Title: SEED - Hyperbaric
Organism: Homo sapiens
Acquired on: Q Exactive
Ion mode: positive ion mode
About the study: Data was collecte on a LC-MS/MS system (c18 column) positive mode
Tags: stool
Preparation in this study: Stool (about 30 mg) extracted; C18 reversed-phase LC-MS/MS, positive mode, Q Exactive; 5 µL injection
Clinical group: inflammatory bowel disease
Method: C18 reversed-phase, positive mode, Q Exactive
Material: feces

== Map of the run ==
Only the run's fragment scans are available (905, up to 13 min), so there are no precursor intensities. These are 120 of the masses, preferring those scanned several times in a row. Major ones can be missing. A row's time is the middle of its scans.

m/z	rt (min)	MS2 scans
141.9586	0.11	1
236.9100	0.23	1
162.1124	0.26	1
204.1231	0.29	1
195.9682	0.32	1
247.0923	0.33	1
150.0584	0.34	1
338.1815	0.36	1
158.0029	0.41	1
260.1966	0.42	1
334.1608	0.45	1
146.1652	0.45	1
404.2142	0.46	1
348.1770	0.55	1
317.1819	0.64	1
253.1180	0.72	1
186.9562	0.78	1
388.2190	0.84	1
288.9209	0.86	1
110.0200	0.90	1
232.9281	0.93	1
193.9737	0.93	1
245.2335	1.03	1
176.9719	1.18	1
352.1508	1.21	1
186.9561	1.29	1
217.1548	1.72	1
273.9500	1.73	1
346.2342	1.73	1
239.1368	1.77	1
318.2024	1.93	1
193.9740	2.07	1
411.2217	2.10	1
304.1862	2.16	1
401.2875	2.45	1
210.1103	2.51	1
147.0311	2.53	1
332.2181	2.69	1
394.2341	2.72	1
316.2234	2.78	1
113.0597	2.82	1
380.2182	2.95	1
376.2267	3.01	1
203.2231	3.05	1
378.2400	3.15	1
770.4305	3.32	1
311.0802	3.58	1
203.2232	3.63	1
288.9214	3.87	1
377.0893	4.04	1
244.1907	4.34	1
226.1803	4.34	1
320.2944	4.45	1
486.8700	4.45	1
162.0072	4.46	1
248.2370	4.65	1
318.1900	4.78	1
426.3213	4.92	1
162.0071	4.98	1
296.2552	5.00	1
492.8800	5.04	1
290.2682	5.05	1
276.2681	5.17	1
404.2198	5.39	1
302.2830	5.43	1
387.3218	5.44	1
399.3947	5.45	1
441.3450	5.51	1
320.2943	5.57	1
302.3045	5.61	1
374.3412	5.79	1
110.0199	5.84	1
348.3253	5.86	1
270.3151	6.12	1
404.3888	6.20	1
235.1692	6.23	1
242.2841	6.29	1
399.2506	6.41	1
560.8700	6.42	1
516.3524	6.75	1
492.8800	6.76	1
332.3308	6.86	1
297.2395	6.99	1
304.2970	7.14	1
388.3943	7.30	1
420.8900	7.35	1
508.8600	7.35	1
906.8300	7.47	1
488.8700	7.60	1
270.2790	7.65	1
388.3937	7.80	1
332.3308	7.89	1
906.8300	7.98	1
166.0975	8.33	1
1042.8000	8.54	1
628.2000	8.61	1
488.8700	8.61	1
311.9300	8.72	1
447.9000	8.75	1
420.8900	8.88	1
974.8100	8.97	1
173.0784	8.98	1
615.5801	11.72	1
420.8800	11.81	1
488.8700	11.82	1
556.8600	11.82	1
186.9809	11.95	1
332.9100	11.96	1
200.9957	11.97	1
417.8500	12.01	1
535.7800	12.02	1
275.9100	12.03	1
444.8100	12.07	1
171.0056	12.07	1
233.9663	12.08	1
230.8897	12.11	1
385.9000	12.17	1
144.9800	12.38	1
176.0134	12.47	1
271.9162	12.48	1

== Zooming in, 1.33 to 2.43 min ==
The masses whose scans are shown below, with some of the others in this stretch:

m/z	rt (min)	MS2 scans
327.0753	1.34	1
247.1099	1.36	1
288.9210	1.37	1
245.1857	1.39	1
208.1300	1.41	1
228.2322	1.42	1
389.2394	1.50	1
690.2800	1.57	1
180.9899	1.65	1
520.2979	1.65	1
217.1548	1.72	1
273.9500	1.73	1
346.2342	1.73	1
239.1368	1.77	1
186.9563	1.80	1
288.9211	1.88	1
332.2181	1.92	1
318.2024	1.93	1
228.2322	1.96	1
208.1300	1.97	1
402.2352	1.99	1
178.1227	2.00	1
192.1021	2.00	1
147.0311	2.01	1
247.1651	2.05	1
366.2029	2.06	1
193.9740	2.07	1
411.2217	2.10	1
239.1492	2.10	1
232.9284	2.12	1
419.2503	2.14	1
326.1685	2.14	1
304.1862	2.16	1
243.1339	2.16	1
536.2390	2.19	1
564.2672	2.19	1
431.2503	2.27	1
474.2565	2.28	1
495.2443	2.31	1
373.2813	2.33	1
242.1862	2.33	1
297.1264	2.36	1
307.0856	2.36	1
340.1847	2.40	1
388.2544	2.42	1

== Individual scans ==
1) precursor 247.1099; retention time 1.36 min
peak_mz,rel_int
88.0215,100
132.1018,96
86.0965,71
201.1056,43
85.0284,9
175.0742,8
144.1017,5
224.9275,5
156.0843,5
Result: Mass differences fit CH2O2 to 201.1056. No formula scored well. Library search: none.

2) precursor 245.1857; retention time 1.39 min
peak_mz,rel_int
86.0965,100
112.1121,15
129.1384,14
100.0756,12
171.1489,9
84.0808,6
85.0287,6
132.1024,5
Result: Ion C12H25N2O3+, likely [M+H]+ of C12H24N2O3; structure open. Likely class: Carboxylic acids and derivatives.
Peak assignments: 84.0808: C5H10N+ loss of C7H15NO3; 85.0287: C4H5O2+ loss of C8H20N2O; 86.0965: C5H12N+ loss of C7H13NO3; 100.0756: C5H10NO+ loss of C7H15NO2; 112.1121: C7H14N+ loss of C5H11NO3; 129.1384: C7H17N2+ loss of C5H8O3; 132.1024: C6H14NO2+ loss of C6H11NO; 171.1489: C9H19N2O+ loss of C3H6O2

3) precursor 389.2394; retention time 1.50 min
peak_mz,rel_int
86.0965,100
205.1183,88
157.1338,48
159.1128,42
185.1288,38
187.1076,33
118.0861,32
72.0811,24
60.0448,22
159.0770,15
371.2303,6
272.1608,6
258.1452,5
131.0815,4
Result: Ion C17H33N4O6+, likely [M+H]+ of C17H32N4O6; structure open. Likely class: Polypeptides.
Peak assignments: 60.0448: C2H6NO+; 72.0811: C4H10N+; 86.0965: C5H12N+; 118.0861: C5H12NO2+; 131.0815: C5H11N2O2+; 157.1338: C8H17N2O+; 159.0770: C6H11N2O3+; 159.1128: C7H15N2O2+; 185.1288: C9H17N2O2+; 187.1076: C8H15N2O3+; 205.1183: C8H17N2O4+ loss of C9H16N2O2; 258.1452: C11H20N3O4+ loss of C6H13NO2; 272.1608: C12H22N3O4+ loss of C5H11NO2; 371.2303: C17H31N4O5+ loss of H2O

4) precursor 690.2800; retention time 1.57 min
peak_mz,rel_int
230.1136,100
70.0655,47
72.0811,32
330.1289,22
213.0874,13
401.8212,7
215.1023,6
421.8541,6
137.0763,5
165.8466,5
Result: No formula scored well. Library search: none.

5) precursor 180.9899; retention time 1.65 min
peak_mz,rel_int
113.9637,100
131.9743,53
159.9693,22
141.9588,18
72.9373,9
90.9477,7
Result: Reads as inorganic or metal-containing ion.

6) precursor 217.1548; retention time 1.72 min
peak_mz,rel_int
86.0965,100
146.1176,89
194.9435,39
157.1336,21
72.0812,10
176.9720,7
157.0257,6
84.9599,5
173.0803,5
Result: Ion C10H21N2O3+, likely [M+H]+ of C10H20N2O3; structure open. Likely class: Carboxylic acids and derivatives.
Peak assignments: 72.0812: C4H10N+ loss of C6H11NO3; 86.0965: C5H12N+ loss of C5H9NO3; 146.1176: C7H16NO2+ loss of C3H5NO; 157.1336: C8H17N2O+ loss of C2H4O2

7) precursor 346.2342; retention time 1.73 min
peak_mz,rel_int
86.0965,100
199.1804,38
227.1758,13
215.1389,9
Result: Ion C16H32N3O5+, likely [M+H]+ of C16H31N3O5; structure open. Likely class: Polypeptides.
Peak assignments: 86.0965: C5H12N+; 199.1804: C11H23N2O+ loss of C5H9NO4; 215.1389: C10H19N2O3+ loss of C6H13NO2; 227.1758: C12H23N2O2+ loss of C4H9NO3

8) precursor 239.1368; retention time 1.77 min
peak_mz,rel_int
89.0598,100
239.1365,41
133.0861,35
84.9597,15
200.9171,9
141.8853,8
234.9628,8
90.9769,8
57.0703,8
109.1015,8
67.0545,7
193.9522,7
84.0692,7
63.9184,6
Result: Comes out with scan 6, and together they fit one molecule, C10H20N2O3, as [M+H]+ there and [M+Na]+ here. That would make the ion C10H20N2NaO3+.
Peak assignments: 57.0703: C4H9+ loss of C6H11N2NaO3; 67.0545: C5H7+ loss of C5H13N2NaO3; 89.0598: C4H9O2+ loss of C6H11N2NaO; 109.1015: C8H13+ loss of C2H7N2NaO3; 133.0861: C6H13O3+ loss of C4H7N2Na; 239.1365: precursor

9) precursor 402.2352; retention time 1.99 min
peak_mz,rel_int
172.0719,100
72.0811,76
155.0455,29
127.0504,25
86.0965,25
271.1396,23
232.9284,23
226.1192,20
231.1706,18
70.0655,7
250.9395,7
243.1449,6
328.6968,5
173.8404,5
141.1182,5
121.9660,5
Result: Ion C17H32N5O6+, likely [M+H]+ of C17H31N5O6; structure open.
Structure candidates for C17H31N5O6 [M+H]+, most likely first: 9% CC(C)CC(NC(=O)C(NC(=O)C(CC(N)=O)NC(=O)CN)C(C)C)C(=O)O (in silico); 3% CCC(C)C(NC(=O)C(NC(=O)C(CC(N)=O)NC(=O)CN)C(C)C)C(=O)O (in silico); 88% something else
Peak assignments: 70.0655: C4H8N+; 72.0811: C4H10N+; 86.0965: C5H12N+; 127.0504: C5H7N2O2+; 155.0455: C6H7N2O3+; 172.0719: C6H10N3O3+; 226.1192: C10H16N3O3+ loss of C7H16N2O3; 231.1706: C11H23N2O3+ loss of C6H9N3O3; 243.1449: C10H19N4O3+ loss of C7H13NO3; 271.1396: C11H19N4O4+ loss of C6H13NO2

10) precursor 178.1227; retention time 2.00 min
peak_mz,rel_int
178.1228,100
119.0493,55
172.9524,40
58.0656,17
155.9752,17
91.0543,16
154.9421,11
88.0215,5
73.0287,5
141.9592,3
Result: Ion formula C11H16NO+; adduct and structure open.
Peak assignments: 58.0656: C3H8N+ loss of C8H8O; 91.0543: C7H7+ loss of C4H9NO; 119.0493: C8H7O+ loss of C3H9N; 178.1228: precursor

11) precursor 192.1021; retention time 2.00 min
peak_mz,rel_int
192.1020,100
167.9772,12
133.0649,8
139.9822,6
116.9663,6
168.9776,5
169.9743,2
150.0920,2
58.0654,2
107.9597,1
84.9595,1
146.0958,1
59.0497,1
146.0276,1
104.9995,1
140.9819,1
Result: Ion formula probably C11H14NO2+.

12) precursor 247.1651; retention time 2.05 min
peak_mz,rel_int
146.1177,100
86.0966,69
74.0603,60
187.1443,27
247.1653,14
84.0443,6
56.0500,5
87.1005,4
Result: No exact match. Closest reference: Thr-Ile, CCC(C)C(NC(=O)C(N)C(C)O)C(=O)O ([M+H]+ 233.1496), shifted by +14.0157 (+CH2). So [M+H]+ of C11H22N2O4. Likely change: one more CH2 (methylated form or homolog). The scaffold is a hypothesis.
Peak assignments: 56.0500: C3H6N+ loss of C8H17NO4; 74.0603: C3H8NO+ loss of C8H15NO3; 84.0443: C4H6NO+ loss of C7H17NO3; 86.0966: C5H12N+ loss of C6H11NO4; 146.1177: C7H16NO2+ loss of C4H7NO2; 187.1443: C9H19N2O2+ loss of C2H4O2; 247.1653: precursor

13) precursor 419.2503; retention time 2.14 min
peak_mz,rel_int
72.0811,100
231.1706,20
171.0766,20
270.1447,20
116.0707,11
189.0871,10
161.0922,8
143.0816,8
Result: Ion C18H35N4O7+, likely [M+H]+ of C18H34N4O7; structure open. Likely class: Carboxylic acids and derivatives.
Structure candidates for C18H34N4O7 [M+H]+, most likely first: 22% CC(C)CC(NC(=O)C(NC(=O)C(NC(=O)C(N)CO)C(C)O)C(C)C)C(=O)O; 3% CCC(C)C(NC(=O)C(NC(=O)C(NC(=O)C(N)CO)C(C)O)C(C)C)C(=O)O (in silico); 75% something else
Peak assignments: 72.0811: C4H10N+; 116.0707: C5H10NO2+; 143.0816: C6H11N2O2+; 161.0922: C6H13N2O3+; 171.0766: C7H11N2O3+; 189.0871: C7H13N2O4+; 231.1706: C11H23N2O3+ loss of C7H12N2O4; 270.1447: C12H20N3O4+ loss of C6H15NO3

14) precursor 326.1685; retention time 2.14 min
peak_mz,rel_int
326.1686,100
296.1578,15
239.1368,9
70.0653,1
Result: Ion formula probably C13H25N3NaO5+.
Peak assignments: 70.0653: C4H8N+; 239.1368: C10H20N2NaO3+ loss of C3H5NO2; 296.1578: C12H23N3NaO4+ loss of CH2O; 326.1686: precursor

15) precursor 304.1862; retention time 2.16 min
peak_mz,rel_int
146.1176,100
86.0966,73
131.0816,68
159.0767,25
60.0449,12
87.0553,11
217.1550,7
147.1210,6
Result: Ion C13H26N3O5+, likely [M+H]+ of C13H25N3O5; structure open.
Peak assignments: 60.0449: C2H6NO+; 86.0966: C5H12N+; 87.0553: C3H7N2O+; 131.0816: C5H11N2O2+ loss of C8H15NO3; 146.1176: C7H16NO2+ loss of C6H10N2O3; 159.0767: C6H11N2O3+ loss of C7H15NO2; 217.1550: C10H21N2O3+ loss of C3H5NO2

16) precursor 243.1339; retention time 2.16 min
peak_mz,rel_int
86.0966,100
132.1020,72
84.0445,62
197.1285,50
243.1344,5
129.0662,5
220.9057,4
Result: Ion formula C11H19N2O4+; adduct and structure open. Likely class: Carboxylic acids and derivatives.
Peak assignments: 84.0445: C4H6NO+ loss of C7H13NO3; 86.0966: C5H12N+ loss of C6H7NO4; 129.0662: C5H9N2O2+ loss of C6H10O2; 132.1020: C6H14NO2+ loss of C5H5NO2; 197.1285: C10H17N2O2+ loss of CH2O2; 243.1344: precursor

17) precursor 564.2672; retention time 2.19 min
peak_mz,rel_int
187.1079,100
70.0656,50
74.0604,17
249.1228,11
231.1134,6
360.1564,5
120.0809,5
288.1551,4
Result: Ion C26H38N5O9+, likely [M+H]+ of C26H37N5O9; structure open. Likely class: Polypeptides.
Structure candidates for C26H37N5O9 [M+H]+, most likely first: 20% CC(NC(=O)C1CCCN1C(=O)C(NC(=O)C(Cc1ccccc1)NC(=O)C(N)CCC(=O)O)C(C)O)C(=O)O (in silico); 80% something else
Peak assignments: 70.0656: C4H8N+; 74.0604: C3H8NO+; 120.0809: C8H10N+; 187.1079: C8H15N2O3+; 231.1134: C13H15N2O2+; 249.1228: C13H17N2O3+; 288.1551: C12H22N3O5+; 360.1564: C18H22N3O5+

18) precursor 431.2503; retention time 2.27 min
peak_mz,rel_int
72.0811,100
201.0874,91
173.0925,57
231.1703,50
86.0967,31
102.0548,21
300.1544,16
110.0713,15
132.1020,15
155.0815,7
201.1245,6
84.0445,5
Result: Ion C19H35N4O7+, likely [M+H]+ of C19H34N4O7; structure open.
Peak assignments: 72.0811: C4H10N+; 84.0445: C4H6NO+; 86.0967: C5H12N+; 102.0548: C4H8NO2+; 110.0713: C5H8N3+; 132.1020: C6H14NO2+; 155.0815: C7H11N2O2+; 173.0925: C7H13N2O3+; 201.0874: C8H13N2O4+; 201.1245: C9H17N2O3+; 231.1703: C11H23N2O3+

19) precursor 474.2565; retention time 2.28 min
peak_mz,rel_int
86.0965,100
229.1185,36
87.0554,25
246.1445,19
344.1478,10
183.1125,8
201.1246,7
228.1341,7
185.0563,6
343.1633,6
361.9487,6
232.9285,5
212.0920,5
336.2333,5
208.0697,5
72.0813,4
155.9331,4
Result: Ion C20H36N5O8+, likely [M+H]+ of C20H35N5O8; structure open.
Peak assignments: 72.0813: C4H10N+; 86.0965: C5H12N+; 87.0554: C3H7N2O+; 183.1125: C9H15N2O2+; 185.0563: C7H9N2O4+; 212.0920: C10H14NO4+; 228.1341: C10H18N3O3+; 229.1185: C10H17N2O4+; 246.1445: C10H20N3O4+

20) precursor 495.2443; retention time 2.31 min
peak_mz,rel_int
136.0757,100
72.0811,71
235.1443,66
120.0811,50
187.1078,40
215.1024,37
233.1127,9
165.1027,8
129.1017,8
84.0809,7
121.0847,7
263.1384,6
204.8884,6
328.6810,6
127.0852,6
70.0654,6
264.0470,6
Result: Ion C23H35N4O8+, likely [M+H]+ of C23H34N4O8; structure open.
Peak assignments: 70.0654: C4H8N+; 72.0811: C4H10N+; 84.0809: C5H10N+; 120.0811: C8H10N+; 129.1017: C6H13N2O+; 136.0757: C8H10NO+; 165.1027: C9H13N2O+; 187.1078: C8H15N2O3+; 215.1024: C9H15N2O4+; 233.1127: C9H17N2O5+; 235.1443: C13H19N2O2+; 263.1384: C14H19N2O3+; 264.0470: C7H10N3O8+

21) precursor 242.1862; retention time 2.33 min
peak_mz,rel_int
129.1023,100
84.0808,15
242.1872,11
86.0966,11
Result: Ion formula C12H24N3O2+; adduct and structure open. Likely class: Carboxylic acids and derivatives.
Structure candidates, most likely first: 8% isoleucyl-lysine, CCC(C)C(N)C(=O)NC(CCCCN)C(=O)O as [M+H-H2O]+; 8% 3-(4-aminobutyl)-6-(2-methylpropyl)piperazine-2,5-dione, CC(C)CC1NC(=O)C(CCCCN)NC1=O as [M+H]+; 84% something else
Peak assignments: 84.0808: C5H10N+ loss of C7H14N2O2; 86.0966: C5H12N+ loss of C7H12N2O2; 129.1023: C6H13N2O+ loss of C6H11NO; 242.1872: precursor

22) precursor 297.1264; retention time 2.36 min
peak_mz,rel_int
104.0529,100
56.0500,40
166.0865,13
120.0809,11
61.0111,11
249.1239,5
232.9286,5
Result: [M+H]+, C14H20N2O3S, CSCCC(N)C(=O)NC(Cc1ccccc1)C(=O)O, H-Met-Phe-OH [level 2].
Peak assignments: 56.0500: C3H6N+; 61.0111: C2H5S+; 104.0529: C4H10NS+ (piece *C(N)CCSC); 120.0809: C8H10N+ phenylalanine immonium; 166.0865: C9H12NO2+ (piece *NC(Cc1ccccc1)C(=O)O); 249.1239: C13H17N2O3+ loss of CH4S

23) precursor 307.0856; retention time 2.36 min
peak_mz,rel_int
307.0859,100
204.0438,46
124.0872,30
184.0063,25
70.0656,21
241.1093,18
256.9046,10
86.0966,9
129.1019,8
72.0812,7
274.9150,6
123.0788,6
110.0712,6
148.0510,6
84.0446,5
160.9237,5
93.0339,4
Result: [M+H]+ of C13H14N4O3S; best candidate, uncertain: Cc1cc(C)nc(NS(=O)(=O)c2ccc(NC=O)cc2)n1. Likely class: Benzene and substituted derivatives.
Structure candidates for C13H14N4O3S [M+H]+, most likely first: 59% Cc1cc(C)nc(NS(=O)(=O)c2ccc(NC=O)cc2)n1; 14% formylsulfamethin, Cc1cc(NS(=O)(=O)c2ccc(NC=O)cc2)nc(C)n1; 27% something else
Peak assignments: 70.0656: C4H8N+; 72.0812: C4H10N+; 84.0446: C4H6NO+; 93.0339: C6H5O+; 110.0712: C5H8N3+ loss of C8H7NO3S; 123.0788: C6H9N3+•; 124.0872: C6H10N3+ loss of C7H5NO3S; 148.0510: C7H6N3O+ loss of C6H9NO2S; 184.0063: C7H6NO3S+ loss of C6H9N3; 204.0438: C6H10N3O3S+ loss of C7H5N; 241.1093: C13H13N4O+ loss of H2O2S; 307.0859: precursor

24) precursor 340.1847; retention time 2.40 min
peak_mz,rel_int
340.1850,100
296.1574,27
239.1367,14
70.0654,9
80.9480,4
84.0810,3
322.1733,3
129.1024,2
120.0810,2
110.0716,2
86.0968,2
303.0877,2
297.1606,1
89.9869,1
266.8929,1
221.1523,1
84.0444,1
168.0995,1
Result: Ion C14H27N3NaO5+, likely [M+Na]+ of C14H27N3O5; structure open. Likely class: Polypeptides. This ion alone may not settle the call.
Peak assignments: 70.0654: C4H8N+; 84.0444: C4H6NO+; 84.0810: C5H10N+; 86.0968: C5H12N+; 110.0716: C5H8N3+; 120.0810: C8H10N+; 129.1024: C6H13N2O+; 168.0995: C7H15NNaO2+ loss of C7H12N2O3; 239.1367: C10H20N2NaO3+ loss of C4H7NO2; 296.1574: C12H23N3NaO4+ loss of C2H4O; 322.1733: C14H25N3NaO4+ loss of H2O; 340.1850: precursor

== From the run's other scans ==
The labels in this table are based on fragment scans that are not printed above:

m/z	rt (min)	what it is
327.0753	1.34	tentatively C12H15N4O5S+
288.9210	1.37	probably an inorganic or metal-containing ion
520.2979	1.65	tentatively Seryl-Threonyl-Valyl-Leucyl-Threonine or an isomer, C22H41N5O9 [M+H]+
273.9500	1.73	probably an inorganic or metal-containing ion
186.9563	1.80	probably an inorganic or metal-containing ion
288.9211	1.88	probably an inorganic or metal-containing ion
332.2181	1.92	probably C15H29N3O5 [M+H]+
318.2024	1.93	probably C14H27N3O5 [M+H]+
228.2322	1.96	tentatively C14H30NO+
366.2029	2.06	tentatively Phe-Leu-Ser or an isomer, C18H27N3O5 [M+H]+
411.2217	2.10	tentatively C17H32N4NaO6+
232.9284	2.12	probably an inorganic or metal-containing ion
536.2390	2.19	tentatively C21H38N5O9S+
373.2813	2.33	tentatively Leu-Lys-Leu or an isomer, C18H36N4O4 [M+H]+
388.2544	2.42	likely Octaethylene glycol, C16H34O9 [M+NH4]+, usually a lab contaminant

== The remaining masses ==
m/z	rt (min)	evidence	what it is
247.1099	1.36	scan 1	unassigned
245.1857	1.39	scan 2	probably C12H24N2O3 [M+H]+
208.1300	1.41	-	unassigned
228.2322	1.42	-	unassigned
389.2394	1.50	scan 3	probably C17H32N4O6 [M+H]+
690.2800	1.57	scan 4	unassigned
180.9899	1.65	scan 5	probably an inorganic or metal-containing ion
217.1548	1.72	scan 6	probably C10H20N2O3 [M+H]+
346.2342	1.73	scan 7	probably C16H31N3O5 [M+H]+
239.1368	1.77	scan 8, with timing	probably [M+Na]+ of the molecule that gives 217.1548 (C10H20N2O3)
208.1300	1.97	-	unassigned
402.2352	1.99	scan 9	probably C17H31N5O6 [M+H]+
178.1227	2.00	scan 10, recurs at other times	C11H16NO+ (perhaps background, or a peak's tail)
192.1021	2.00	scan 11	tentatively C11H14NO2+
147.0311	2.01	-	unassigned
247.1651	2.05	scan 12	probably C11H22N2O4 [M+H]+
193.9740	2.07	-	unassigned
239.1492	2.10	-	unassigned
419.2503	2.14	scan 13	probably C18H34N4O7 [M+H]+
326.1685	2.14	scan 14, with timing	probably [M+Na]+ of the molecule that gives 304.1862 (C13H25N3O5)
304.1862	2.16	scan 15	probably C13H25N3O5 [M+H]+
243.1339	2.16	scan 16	C11H19N2O4+
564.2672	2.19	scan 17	probably C26H37N5O9 [M+H]+
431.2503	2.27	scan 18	probably C19H34N4O7 [M+H]+
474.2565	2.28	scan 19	probably C20H35N5O8 [M+H]+
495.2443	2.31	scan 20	probably C23H34N4O8 [M+H]+
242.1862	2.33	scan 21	C12H24N3O2+
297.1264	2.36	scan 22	putatively H-Met-Phe-OH, C14H20N2O3S [M+H]+
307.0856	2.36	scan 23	tentatively Cc1cc(C)nc(NS(=O)(=O)c2ccc(NC=O)cc2)n1, C13H14N4O3S [M+H]+
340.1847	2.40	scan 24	probably C14H27N3O5 [M+Na]+

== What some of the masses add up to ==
- At 1.72 min, 2 masses probably come from one molecule, C10H20N2O3: 217.1548 [M+H]+ and 239.1368 [M+Na]+.
- At 2.16 min, 2 masses probably come from one molecule, C13H25N3O5: 304.1862 [M+H]+ and 326.1685 [M+Na]+.